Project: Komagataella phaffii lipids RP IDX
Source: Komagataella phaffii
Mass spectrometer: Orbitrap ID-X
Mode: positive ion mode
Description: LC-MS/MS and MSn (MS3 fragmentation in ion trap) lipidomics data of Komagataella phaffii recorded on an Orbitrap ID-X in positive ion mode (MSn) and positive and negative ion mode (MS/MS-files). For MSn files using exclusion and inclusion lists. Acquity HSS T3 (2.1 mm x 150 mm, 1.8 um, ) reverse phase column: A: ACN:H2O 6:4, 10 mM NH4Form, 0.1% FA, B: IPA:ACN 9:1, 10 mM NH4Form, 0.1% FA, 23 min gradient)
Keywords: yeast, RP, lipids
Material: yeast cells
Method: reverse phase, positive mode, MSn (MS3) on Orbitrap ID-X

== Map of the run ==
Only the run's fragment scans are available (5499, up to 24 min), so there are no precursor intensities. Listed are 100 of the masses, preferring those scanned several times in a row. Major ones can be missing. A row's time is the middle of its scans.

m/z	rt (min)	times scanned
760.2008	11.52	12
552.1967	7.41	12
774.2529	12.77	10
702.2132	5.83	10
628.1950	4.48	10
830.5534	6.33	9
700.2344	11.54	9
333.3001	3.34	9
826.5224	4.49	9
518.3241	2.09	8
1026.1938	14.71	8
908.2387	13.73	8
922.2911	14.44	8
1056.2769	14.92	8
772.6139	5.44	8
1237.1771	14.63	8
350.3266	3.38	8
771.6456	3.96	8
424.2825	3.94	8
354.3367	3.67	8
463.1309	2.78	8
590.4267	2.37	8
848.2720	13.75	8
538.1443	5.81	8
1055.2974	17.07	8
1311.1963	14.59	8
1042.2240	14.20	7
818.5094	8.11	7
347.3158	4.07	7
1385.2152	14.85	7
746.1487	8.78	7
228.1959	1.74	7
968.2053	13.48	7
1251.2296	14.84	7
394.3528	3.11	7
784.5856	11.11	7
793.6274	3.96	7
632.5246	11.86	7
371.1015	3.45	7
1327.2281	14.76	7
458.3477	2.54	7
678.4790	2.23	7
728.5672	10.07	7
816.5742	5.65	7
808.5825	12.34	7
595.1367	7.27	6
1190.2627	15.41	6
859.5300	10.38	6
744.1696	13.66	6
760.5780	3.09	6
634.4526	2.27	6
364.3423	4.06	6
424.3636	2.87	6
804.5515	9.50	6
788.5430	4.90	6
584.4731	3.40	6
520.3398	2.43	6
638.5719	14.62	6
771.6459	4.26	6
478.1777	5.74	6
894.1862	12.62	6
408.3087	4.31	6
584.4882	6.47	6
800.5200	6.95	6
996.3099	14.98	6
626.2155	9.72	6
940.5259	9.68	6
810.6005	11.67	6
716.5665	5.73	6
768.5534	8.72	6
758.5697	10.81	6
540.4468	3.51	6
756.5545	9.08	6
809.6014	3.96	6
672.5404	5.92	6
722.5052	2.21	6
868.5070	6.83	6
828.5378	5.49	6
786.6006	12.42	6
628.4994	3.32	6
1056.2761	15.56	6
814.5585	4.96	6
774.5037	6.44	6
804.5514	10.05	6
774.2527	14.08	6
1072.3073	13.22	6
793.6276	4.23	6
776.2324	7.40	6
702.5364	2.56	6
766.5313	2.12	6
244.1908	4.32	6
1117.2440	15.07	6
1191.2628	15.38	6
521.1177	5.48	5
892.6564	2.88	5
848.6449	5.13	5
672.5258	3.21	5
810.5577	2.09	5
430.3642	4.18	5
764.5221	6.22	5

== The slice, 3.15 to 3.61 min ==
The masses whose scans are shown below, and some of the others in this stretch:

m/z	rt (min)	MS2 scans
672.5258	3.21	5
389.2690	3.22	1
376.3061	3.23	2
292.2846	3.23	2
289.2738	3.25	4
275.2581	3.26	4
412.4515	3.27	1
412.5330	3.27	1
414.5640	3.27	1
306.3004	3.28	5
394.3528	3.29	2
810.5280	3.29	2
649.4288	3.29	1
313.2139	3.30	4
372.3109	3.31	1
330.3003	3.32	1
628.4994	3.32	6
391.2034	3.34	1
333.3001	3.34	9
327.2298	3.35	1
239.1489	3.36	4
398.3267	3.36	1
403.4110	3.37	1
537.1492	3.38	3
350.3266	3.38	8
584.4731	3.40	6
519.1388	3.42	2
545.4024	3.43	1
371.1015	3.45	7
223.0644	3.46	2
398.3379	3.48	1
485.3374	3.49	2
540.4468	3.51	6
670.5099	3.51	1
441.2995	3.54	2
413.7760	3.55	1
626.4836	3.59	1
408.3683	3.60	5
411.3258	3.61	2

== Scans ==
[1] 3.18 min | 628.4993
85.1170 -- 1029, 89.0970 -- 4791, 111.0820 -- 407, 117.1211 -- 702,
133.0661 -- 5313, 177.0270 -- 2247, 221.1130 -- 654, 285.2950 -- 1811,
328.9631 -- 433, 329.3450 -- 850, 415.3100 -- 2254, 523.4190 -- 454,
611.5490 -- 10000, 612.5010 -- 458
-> The ion is C32H70NO10+. A better scan would help confirm this.

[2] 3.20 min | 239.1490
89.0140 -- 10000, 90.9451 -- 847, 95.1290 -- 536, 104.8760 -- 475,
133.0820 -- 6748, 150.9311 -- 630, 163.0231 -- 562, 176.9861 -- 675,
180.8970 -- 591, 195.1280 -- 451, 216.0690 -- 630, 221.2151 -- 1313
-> Best ion formula, uncertain: C10H23O6+. May be an in-source fragment. Much of the strong signal is not assigned to this ion.

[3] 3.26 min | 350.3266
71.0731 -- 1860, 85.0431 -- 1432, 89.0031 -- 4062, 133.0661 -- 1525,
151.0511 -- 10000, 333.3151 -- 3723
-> The ion is C19H44NO4+. A better scan would help confirm this. Much of the strong signal is not assigned to this ion.

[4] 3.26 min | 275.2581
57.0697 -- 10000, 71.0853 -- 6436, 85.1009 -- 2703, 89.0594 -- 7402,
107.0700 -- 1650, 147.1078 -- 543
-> [M+H]+ of C16H34O3; probably 2-(2-dodecoxyethoxy)ethanol, CCCCCCCCCCCCOCCOCCO or a near isomer. Confidence 0.76. Likely class: Organooxygen compounds.
Peak formulas, by exact mass:
- m/z 107.0700 C4H11O3+
- m/z 85.1009 C6H13+
- m/z 71.0853 C5H11+
- m/z 57.0697 C4H9+

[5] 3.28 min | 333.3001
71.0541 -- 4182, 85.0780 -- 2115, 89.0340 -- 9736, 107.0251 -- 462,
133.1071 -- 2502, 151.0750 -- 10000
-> The ion is C19H41O4+. A better scan would help confirm this. Much of the strong signal is not assigned to this ion.

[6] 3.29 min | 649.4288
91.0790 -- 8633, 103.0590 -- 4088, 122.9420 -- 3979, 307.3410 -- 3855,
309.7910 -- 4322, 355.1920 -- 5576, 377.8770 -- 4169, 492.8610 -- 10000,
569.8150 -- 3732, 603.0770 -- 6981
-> The ion is C32H66KO10+. Another ion of the same compound would help confirm this.

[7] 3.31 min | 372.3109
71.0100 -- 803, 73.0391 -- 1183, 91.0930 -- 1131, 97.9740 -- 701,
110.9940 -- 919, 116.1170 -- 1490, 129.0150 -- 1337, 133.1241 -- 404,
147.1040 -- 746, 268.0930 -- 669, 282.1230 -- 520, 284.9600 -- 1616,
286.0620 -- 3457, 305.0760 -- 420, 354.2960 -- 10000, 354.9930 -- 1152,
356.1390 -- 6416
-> Best ion formula, uncertain: C21H42NO4+. Much of the strong signal is not assigned to this ion.

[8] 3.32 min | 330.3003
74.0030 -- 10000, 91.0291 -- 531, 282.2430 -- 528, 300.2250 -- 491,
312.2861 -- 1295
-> Best ion formula, uncertain: C19H40NO3+.

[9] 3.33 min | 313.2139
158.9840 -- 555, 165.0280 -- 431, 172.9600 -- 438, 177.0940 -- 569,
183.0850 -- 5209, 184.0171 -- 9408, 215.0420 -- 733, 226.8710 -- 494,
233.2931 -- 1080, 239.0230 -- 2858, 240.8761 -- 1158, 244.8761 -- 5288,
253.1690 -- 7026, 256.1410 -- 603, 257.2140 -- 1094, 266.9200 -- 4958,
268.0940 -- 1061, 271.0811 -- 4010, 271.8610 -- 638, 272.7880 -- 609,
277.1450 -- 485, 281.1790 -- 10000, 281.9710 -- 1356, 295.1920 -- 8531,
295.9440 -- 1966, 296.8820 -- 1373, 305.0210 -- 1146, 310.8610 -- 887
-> Comes out with scan 4, and together they fit one molecule, C16H34O3, as [M+H]+ there and [M+K]+ here. The ion is then C16H34KO3+.

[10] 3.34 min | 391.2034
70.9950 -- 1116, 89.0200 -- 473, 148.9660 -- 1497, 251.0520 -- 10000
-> Best ion formula, uncertain: C22H32O4P+. Much of the strong signal is not assigned to this ion.

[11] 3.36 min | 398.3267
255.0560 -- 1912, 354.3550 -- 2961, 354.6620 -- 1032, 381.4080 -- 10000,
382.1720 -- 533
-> Best ion formula, uncertain: C23H44NO4+. Another ion of the same compound would help confirm this. Much of the strong signal is not assigned to this ion.

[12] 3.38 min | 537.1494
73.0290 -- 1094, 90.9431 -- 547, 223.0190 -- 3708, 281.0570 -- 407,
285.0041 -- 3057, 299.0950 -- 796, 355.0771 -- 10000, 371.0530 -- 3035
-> Likely siloxane background ion. A better scan would help confirm this. Confidence 0.93.

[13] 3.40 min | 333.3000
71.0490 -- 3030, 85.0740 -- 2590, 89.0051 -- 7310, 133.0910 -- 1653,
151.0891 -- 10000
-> The ion is C19H41O4+. A better scan would help confirm this. Much of the strong signal is not assigned to this ion.

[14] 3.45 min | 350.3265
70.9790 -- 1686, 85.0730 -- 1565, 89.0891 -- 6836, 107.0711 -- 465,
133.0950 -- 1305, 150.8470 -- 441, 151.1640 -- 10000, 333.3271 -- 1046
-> The ion is C19H44NO4+. A better scan would help confirm this. Much of the strong signal is not assigned to this ion.

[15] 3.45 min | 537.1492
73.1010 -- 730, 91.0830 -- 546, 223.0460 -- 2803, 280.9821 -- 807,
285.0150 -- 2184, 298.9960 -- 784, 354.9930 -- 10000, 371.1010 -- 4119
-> Likely siloxane background ion. A better scan would help confirm this. Confidence 0.93.

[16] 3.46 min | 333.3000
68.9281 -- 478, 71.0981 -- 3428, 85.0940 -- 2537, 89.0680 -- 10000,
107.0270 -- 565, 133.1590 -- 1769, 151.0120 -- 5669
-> The ion is C19H41O4+. A better scan would help confirm this. Much of the strong signal is not assigned to this ion.

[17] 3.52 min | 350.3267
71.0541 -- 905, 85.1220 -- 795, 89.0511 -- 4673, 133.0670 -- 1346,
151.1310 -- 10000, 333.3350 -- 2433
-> Best ion formula, uncertain: C19H44NO4+. A better scan would help confirm this. Much of the strong signal is not assigned to this ion.

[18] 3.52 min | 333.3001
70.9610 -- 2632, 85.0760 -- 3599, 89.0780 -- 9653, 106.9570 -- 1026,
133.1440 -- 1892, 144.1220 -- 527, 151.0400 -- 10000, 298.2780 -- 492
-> The ion is C19H41O4+. A better scan would help confirm this.

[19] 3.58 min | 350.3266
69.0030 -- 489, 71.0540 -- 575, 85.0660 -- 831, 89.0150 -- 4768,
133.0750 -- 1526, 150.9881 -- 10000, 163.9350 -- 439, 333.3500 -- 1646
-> Best ion formula, uncertain: C19H44NO4+. A better scan would help confirm this. Much of the strong signal is not assigned to this ion.

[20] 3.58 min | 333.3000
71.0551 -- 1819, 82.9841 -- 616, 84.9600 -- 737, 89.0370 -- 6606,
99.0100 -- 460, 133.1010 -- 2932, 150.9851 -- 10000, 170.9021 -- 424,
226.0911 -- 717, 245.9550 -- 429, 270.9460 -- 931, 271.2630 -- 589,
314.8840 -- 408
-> The ion is C19H41O4+. A better scan would help confirm this. Much of the strong signal is not assigned to this ion.

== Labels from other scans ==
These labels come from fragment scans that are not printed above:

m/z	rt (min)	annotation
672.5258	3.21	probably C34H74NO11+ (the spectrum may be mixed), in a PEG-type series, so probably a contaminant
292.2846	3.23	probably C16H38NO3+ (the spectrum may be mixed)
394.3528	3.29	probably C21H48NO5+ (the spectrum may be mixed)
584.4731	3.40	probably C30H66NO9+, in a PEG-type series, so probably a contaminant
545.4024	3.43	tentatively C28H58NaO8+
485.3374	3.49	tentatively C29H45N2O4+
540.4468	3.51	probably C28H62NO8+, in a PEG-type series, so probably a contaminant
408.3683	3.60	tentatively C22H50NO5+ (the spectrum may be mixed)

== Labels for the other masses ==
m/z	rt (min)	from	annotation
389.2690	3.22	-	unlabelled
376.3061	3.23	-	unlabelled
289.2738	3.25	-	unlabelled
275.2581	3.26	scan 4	likely 2-(2-dodecoxyethoxy)ethanol or an isomer, C16H34O3 [M+H]+, usually a lab contaminant
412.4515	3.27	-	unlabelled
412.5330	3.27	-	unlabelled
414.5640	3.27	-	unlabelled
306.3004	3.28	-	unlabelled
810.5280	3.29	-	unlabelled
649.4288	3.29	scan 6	probably C32H66KO10+
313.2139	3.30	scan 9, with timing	probably [M+K]+ of the molecule that gives 275.2581 (likely 2-(2-dodecoxyethoxy)ethanol or an isomer), usually a lab contaminant
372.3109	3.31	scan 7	tentatively C21H42NO4+ (the spectrum may be mixed)
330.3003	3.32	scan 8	tentatively C19H40NO3+
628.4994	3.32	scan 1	probably C32H70NO10+, in a PEG-type series, so probably a contaminant
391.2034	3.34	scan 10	tentatively C22H32O4P+ (the spectrum may be mixed)
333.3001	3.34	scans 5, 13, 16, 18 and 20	probably C19H41O4+ (the spectrum may be mixed)
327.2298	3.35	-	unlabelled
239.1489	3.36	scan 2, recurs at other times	tentatively C10H23O6+ (the spectrum may be mixed) (perhaps background, or a peak's tail)
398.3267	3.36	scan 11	tentatively C23H44NO4+ (the spectrum may be mixed)
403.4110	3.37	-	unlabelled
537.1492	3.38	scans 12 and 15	probably a siloxane background ion
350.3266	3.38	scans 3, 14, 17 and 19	probably C19H44NO4+ (the spectrum may be mixed)
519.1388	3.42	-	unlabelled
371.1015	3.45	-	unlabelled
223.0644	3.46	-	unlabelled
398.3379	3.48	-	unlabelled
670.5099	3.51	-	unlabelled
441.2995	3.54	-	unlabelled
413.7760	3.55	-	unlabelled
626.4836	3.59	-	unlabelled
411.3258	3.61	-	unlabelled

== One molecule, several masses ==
- At 3.26 min, 2 masses probably come from one molecule, likely 2-(2-dodecoxyethoxy)ethanol or an isomer (C16H34O3), usually a lab contaminant: 275.2581 [M+H]+ and 313.2139 [M+K]+.